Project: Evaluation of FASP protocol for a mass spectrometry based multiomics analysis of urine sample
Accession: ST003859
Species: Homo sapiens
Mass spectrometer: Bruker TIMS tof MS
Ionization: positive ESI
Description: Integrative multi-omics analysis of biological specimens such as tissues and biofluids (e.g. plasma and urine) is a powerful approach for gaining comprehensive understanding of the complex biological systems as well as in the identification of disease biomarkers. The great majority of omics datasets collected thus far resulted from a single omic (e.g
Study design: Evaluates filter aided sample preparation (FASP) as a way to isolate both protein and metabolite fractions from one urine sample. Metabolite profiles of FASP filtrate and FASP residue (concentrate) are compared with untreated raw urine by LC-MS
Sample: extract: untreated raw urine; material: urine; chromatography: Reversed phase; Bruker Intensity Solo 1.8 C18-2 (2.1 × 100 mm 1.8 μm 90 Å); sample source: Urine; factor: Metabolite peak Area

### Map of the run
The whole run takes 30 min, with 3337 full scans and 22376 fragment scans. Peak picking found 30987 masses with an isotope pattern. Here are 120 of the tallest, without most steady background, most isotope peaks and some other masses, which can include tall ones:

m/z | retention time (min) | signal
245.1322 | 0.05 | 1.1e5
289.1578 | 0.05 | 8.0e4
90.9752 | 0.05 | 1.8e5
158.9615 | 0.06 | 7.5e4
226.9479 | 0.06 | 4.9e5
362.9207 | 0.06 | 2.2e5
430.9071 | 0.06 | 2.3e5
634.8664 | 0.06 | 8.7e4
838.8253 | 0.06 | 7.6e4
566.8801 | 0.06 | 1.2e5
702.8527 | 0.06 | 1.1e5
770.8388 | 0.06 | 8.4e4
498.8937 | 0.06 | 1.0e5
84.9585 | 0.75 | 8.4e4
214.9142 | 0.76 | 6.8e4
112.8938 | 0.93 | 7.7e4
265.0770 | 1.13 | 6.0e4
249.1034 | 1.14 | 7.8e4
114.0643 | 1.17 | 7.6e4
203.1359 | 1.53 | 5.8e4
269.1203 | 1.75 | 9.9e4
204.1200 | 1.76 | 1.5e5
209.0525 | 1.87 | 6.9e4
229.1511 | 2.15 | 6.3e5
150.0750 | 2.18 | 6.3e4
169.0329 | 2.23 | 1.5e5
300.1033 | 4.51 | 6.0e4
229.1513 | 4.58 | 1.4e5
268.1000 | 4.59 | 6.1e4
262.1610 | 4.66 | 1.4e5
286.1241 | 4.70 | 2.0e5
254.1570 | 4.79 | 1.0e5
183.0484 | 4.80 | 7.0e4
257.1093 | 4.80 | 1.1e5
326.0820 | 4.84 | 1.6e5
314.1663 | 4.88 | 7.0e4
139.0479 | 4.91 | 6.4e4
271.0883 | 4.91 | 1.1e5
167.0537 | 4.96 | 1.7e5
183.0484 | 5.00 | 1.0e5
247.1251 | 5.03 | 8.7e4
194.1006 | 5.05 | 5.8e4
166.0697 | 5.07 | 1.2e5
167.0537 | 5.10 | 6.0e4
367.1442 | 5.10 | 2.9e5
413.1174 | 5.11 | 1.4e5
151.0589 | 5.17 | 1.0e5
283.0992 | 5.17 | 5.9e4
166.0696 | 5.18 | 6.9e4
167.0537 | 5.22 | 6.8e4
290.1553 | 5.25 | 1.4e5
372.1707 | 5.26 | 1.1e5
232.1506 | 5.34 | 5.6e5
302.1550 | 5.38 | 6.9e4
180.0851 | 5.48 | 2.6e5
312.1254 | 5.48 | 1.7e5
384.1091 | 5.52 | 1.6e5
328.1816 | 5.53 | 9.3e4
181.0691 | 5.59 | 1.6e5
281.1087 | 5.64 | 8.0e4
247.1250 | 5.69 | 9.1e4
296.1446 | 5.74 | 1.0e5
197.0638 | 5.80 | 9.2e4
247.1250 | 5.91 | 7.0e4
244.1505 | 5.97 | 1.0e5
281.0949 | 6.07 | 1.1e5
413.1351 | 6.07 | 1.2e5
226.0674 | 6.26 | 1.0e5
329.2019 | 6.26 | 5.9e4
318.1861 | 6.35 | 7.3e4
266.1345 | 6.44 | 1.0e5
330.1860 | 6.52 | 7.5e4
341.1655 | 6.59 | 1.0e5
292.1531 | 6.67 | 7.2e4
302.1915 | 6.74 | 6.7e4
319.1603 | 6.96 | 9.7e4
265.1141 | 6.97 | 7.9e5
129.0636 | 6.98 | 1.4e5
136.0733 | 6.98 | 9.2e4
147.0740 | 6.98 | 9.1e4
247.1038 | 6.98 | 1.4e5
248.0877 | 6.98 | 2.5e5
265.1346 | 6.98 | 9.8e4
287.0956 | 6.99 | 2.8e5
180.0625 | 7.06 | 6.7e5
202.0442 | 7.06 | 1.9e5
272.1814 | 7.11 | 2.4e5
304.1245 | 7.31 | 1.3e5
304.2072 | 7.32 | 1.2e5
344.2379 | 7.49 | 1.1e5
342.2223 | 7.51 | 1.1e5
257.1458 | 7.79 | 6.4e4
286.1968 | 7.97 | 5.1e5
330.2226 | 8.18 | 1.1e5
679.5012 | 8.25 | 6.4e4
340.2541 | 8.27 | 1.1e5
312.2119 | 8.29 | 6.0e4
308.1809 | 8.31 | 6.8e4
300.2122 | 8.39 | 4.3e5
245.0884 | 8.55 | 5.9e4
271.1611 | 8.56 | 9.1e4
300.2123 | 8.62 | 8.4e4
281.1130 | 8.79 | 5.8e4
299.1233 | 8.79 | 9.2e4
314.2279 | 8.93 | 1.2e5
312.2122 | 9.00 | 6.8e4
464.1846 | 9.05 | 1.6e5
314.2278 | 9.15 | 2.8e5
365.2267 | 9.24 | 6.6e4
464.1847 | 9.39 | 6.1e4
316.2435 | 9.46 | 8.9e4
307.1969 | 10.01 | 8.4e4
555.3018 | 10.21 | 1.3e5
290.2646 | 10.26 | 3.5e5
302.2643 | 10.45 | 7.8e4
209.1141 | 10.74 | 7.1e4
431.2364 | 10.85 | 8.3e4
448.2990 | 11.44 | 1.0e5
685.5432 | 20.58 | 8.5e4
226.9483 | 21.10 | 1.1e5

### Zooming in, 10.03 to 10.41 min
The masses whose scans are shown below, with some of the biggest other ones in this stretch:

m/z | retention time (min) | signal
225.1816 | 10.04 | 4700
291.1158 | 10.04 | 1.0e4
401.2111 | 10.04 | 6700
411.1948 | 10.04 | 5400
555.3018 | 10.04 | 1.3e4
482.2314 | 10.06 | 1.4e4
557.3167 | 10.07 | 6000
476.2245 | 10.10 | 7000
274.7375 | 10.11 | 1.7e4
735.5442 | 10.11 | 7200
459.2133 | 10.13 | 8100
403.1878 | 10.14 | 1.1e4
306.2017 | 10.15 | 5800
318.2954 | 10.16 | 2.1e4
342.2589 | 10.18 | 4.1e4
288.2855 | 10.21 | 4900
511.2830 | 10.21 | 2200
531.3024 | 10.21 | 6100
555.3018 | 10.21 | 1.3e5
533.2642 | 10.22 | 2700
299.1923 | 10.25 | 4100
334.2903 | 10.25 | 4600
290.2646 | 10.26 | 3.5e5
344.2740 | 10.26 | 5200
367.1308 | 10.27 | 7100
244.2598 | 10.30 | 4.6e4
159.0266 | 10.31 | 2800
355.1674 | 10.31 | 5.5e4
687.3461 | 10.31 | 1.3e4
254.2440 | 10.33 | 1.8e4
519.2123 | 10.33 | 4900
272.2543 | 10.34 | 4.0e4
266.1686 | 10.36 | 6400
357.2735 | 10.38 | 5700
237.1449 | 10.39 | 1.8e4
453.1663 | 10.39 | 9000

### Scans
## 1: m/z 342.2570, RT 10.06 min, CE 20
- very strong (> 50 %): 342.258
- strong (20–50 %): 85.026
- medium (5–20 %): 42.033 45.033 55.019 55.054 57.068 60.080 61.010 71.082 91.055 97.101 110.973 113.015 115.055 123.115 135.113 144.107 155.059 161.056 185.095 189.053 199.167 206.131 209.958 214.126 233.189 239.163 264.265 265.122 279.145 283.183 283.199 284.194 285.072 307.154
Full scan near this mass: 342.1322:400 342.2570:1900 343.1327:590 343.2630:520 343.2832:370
Neutral losses: C3H9N to 283.183. Low-mass fragments fit 97.101 C7H13+, 60.080 C3H10N+, 57.068 C4H9+, 55.054 C4H7+, 55.019 C3H3O+, 45.033 C2H5O+, 42.033 C2H4N+.

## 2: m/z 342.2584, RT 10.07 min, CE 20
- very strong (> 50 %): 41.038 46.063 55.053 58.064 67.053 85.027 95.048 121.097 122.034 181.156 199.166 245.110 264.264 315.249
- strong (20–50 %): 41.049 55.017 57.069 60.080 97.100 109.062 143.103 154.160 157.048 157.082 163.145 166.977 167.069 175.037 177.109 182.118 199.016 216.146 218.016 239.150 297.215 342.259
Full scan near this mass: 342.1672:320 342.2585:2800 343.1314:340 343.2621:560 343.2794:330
Composition C19H36NO4+; not identified further. This scan alone may not settle the call.
Fragment ions: m/z 342.259 precursor; m/z 315.249 C18H35O4+ loss of HCN; m/z 182.118 C10H16NO2+; m/z 181.156 C12H21O+; m/z 167.069 C9H11O3+; m/z 157.048 C7H9O4+; m/z 154.160 C10H20N+; m/z 109.062 C7H9O+; m/z 97.100 C7H13+; m/z 95.048 C6H7O+; m/z 85.027 C4H5O2+; m/z 67.053 C5H7+; m/z 60.080 C3H10N+; m/z 58.064 C3H8N+; m/z 57.069 C4H9+; m/z 55.053 C4H7+; m/z 55.017 C3H3O+; m/z 46.063 C2H8N+; m/z 41.038 C3H5+

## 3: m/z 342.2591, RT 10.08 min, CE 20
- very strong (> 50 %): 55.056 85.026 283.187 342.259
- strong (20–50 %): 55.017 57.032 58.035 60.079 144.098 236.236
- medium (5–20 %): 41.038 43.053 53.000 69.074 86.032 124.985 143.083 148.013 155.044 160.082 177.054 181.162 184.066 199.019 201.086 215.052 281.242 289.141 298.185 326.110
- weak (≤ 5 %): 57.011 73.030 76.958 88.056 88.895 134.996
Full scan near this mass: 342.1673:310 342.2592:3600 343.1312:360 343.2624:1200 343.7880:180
Composition C19H36NO4+; not identified further. This scan alone may not settle the call.

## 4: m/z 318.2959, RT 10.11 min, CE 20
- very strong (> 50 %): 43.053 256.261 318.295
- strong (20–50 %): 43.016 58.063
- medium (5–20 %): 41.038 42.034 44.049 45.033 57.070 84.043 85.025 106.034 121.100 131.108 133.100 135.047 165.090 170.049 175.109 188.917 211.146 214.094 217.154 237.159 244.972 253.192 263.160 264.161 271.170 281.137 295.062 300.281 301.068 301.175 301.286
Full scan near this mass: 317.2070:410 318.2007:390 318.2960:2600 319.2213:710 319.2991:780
Composition C18H40NO3+; not identified further. This scan alone may not settle the call.
Fragment ions: m/z 318.295 precursor; m/z 256.261 C16H34NO+ loss of C2H6O2; m/z 133.100 C10H13+; m/z 121.100 C9H13+; m/z 84.043 C4H6NO+; m/z 58.063 C3H8N+; m/z 57.070 C4H9+; m/z 45.033 C2H5O+; m/z 44.049 C2H6N+; m/z 43.053 C3H7+; m/z 43.016 C2H3O+; m/z 42.034 C2H4N+; m/z 41.038 C3H5+

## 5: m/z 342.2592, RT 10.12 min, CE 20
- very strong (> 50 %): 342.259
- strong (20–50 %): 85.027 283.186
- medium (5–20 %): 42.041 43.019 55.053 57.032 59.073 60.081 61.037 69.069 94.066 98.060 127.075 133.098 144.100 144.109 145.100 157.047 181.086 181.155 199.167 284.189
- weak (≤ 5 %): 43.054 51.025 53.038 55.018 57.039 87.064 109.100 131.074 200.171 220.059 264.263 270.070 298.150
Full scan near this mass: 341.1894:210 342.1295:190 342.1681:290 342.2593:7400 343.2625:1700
Ion formula probably C19H36NO4+. This scan alone may not settle the call.
Fragment ions: m/z 342.259 precursor; m/z 283.186 C16H27O4+ loss of C3H9N; m/z 199.167 C12H23O2+; m/z 181.086 C10H13O3+; m/z 144.100 C7H14NO2+; m/z 127.075 C7H11O2+; m/z 109.100 C8H13+; m/z 98.060 C5H8NO+; m/z 94.066 C6H8N+; m/z 85.027 C4H5O2+; m/z 69.069 C5H9+; m/z 60.081 C3H10N+; m/z 57.032 C3H5O+; m/z 55.053 C4H7+; m/z 55.018 C3H3O+; m/z 53.038 C4H5+; m/z 43.054 C3H7+; m/z 43.019 C2H3O+

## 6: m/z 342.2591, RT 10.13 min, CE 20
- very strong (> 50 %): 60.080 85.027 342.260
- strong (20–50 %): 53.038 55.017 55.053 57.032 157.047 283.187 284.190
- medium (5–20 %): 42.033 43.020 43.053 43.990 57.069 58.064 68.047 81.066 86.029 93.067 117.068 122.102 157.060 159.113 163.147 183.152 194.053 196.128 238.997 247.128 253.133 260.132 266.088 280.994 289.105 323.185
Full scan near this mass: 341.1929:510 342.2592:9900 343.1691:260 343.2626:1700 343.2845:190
Composition C19H36NO4+; not identified further. This scan alone may not settle the call.
Fragment ions: m/z 342.260 precursor; m/z 283.187 C16H27O4+ loss of C3H9N; m/z 163.147 C12H19+; m/z 117.068 C9H9+; m/z 85.027 C4H5O2+; m/z 68.047 C4H6N+; m/z 60.080 C3H10N+; m/z 58.064 C3H8N+; m/z 57.069 C4H9+; m/z 57.032 C3H5O+; m/z 55.053 C4H7+; m/z 55.017 C3H3O+; m/z 53.038 C4H5+; m/z 43.053 C3H7+; m/z 42.033 C2H4N+

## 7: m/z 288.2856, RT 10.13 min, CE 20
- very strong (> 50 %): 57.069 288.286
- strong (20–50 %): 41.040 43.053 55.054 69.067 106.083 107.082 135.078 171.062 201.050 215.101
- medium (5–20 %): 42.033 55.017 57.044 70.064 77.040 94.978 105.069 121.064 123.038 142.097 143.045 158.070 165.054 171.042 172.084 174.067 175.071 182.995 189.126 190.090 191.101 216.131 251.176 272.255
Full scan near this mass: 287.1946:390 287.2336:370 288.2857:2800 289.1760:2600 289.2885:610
Ion formula probably C17H38NO2+. This scan alone may not settle the call.

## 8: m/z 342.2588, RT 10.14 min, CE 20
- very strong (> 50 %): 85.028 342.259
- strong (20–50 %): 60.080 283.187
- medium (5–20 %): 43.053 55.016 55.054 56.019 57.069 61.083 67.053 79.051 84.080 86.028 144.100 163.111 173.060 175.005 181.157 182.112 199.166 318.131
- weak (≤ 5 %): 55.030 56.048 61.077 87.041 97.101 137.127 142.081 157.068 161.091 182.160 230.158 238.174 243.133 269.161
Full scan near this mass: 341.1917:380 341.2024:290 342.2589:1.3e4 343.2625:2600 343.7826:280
Composition C19H36NO4+; not identified further. This scan alone may not settle the call.
Fragment ions: m/z 342.259 precursor; m/z 283.187 C16H27O4+ loss of C3H9N; m/z 199.166 C12H23O2+; m/z 181.157 C12H21O+; m/z 163.111 C11H15O+; m/z 144.100 C7H14NO2+; m/z 97.101 C7H13+; m/z 85.028 C4H5O2+; m/z 84.080 C5H10N+; m/z 67.053 C5H7+; m/z 60.080 C3H10N+; m/z 57.069 C4H9+; m/z 56.048 C3H6N+; m/z 55.054 C4H7+; m/z 55.016 C3H3O+; m/z 43.053 C3H7+

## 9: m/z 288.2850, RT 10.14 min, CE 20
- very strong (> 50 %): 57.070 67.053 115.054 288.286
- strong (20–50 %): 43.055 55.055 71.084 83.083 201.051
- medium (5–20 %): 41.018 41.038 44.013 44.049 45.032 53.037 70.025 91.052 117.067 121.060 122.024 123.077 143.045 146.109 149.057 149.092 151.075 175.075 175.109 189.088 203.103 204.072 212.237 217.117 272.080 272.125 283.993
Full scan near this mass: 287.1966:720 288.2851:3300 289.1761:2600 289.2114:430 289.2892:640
Ion formula probably C17H38NO2+. This scan alone may not settle the call.

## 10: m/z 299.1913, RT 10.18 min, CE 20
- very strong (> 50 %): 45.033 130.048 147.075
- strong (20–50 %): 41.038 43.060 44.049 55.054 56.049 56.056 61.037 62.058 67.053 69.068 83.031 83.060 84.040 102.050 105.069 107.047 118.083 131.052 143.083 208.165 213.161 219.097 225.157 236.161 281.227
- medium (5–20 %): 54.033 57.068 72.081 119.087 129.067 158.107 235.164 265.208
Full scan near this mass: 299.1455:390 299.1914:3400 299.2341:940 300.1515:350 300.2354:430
Ion formula probably C15H27N2O4+. This scan alone may not settle the call.
Fragment ions: m/z 236.161 C14H22NO2+ loss of CH5NO2; m/z 235.164 C10H23N2O4+ loss of C5H4; m/z 225.157 C12H21N2O2+ loss of C3H6O2; m/z 213.161 C11H21N2O2+ loss of C4H6O2; m/z 147.075 C5H11N2O3+; m/z 130.048 C5H8NO3+; m/z 129.067 C5H9N2O2+; m/z 119.087 C9H11+; m/z 107.047 C7H7O+; m/z 105.069 C8H9+; m/z 83.060 C4H7N2+; m/z 72.081 C4H10N+; m/z 69.068 C5H9+; m/z 67.053 C5H7+; m/z 62.058 C2H8NO+; m/z 57.068 C4H9+; m/z 56.049 C3H6N+; m/z 55.054 C4H7+; m/z 54.033 C3H4N+; m/z 45.033 C2H5O+; m/z 44.049 C2H6N+; m/z 41.038 C3H5+

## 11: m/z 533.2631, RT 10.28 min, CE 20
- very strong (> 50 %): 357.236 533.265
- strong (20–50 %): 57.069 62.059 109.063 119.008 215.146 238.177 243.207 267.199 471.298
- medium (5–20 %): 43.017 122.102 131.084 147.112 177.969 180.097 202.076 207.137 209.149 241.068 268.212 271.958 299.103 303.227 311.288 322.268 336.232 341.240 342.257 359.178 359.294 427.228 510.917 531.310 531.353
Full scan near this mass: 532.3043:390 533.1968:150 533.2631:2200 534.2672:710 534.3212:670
Neutral losses: C6H8O6 to 357.236. Low-mass fragments fit 62.059 C2H8NO+, 57.069 C4H9+, 43.017 C2H3O+.

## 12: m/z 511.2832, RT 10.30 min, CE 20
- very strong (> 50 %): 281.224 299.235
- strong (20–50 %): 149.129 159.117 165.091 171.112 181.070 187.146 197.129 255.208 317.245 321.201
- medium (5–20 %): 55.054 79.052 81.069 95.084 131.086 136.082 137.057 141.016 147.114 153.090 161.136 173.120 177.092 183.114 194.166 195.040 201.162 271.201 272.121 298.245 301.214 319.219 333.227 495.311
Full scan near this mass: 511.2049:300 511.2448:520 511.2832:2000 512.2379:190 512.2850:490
Low-mass fragments fit 55.054 C4H7+. Candidate ion formulas, none certain: C22H43N2O11+ 0.09.

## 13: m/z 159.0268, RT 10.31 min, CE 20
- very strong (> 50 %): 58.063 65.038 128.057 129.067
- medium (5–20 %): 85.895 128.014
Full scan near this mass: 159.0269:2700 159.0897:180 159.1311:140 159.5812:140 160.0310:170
Ion formula probably C6H7O5+. This ion alone may not settle the call. Much of the strong signal is not assigned to this ion.

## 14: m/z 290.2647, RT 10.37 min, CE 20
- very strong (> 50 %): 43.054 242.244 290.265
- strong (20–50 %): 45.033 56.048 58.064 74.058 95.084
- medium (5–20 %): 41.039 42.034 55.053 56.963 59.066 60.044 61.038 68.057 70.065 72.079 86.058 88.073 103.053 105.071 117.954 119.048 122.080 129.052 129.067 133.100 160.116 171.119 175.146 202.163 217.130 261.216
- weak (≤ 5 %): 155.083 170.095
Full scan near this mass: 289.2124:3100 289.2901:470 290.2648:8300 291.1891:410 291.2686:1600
Likely formula C16H35NO3 ([M+H]+, ion C16H36NO3+). This scan alone may not settle the call.
Structure candidates for C16H35NO3 [M+H]+, most likely first: N,N-bis(2-hydroxyethyl)dodecan-1-amine oxide, CCCCCCCCCCCC[N+]([O-])(CCO)CCO, p=0.44; something else, p=0.56
Fragment ions: m/z 290.265 precursor; m/z 242.244 C15H32NO+ loss of CH4O2; m/z 133.100 C10H13+; m/z 122.080 C4H12NO3+; m/z 105.071 C8H9+; m/z 95.084 C7H11+; m/z 86.058 C4H8NO+; m/z 74.058 C3H8NO+; m/z 72.079 C4H10N+; m/z 70.065 C4H8N+; m/z 60.044 C2H6NO+; m/z 58.064 C3H8N+; m/z 56.048 C3H6N+; m/z 55.053 C4H7+; m/z 45.033 C2H5O+; m/z 43.054 C3H7+; m/z 42.034 C2H4N+; m/z 41.039 C3H5+

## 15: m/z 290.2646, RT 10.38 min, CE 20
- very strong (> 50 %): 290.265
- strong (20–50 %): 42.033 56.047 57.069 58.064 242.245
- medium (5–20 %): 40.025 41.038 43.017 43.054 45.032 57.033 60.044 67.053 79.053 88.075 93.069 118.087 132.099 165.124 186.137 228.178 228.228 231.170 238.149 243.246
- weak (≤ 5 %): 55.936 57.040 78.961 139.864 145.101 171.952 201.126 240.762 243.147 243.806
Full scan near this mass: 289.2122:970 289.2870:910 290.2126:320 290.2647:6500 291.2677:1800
Likely formula C16H35NO3 ([M+H]+, ion C16H36NO3+). This scan alone may not settle the call.
Structure candidates for C16H35NO3 [M+H]+, most likely first: N,N-bis(2-hydroxyethyl)dodecan-1-amine oxide, CCCCCCCCCCCC[N+]([O-])(CCO)CCO, p=0.44; something else, p=0.56
Fragment ions: m/z 290.265 precursor; m/z 242.245 C15H32NO+ loss of CH4O2; m/z 228.228 C14H30NO+ loss of C2H6O2; m/z 118.087 C5H12NO2+; m/z 93.069 C7H9+; m/z 88.075 C4H10NO+; m/z 79.053 C6H7+; m/z 67.053 C5H7+; m/z 60.044 C2H6NO+; m/z 58.064 C3H8N+; m/z 57.069 C4H9+; m/z 57.033 C3H5O+; m/z 56.047 C3H6N+; m/z 45.032 C2H5O+; m/z 43.054 C3H7+; m/z 43.017 C2H3O+; m/z 42.033 C2H4N+; m/z 41.038 C3H5+

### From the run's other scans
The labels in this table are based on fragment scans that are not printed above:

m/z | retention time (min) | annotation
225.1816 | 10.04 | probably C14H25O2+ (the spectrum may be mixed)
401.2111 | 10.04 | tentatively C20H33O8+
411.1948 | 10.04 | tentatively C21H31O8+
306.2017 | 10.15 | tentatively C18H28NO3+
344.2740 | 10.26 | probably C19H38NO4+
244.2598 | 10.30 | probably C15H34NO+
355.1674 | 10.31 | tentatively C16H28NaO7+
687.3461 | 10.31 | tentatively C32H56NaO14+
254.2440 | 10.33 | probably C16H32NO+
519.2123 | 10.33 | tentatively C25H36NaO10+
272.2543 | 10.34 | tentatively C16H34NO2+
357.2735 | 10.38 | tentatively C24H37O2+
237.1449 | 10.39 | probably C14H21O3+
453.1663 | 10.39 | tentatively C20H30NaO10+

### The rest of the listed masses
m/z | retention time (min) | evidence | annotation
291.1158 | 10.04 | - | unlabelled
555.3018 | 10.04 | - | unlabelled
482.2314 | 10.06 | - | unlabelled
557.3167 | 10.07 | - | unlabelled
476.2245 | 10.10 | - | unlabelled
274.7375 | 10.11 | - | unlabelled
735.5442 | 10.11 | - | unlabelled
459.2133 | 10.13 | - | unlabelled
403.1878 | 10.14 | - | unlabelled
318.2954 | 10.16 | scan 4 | probably C18H40NO3+
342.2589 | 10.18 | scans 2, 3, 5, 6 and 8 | probably C19H36NO4+
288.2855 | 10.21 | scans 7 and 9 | tentatively C17H38NO2+
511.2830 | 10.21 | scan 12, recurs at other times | unlabelled (perhaps background, or a peak's tail)
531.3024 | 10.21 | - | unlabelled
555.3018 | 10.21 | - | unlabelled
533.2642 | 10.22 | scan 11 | unlabelled
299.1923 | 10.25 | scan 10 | tentatively C15H27N2O4+
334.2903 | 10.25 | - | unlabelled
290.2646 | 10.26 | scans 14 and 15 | probably C16H35NO3 [M+H]+
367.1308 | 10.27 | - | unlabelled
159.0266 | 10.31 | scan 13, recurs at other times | tentatively C6H7O5+ (the spectrum may be mixed) (perhaps background, or a peak's tail)
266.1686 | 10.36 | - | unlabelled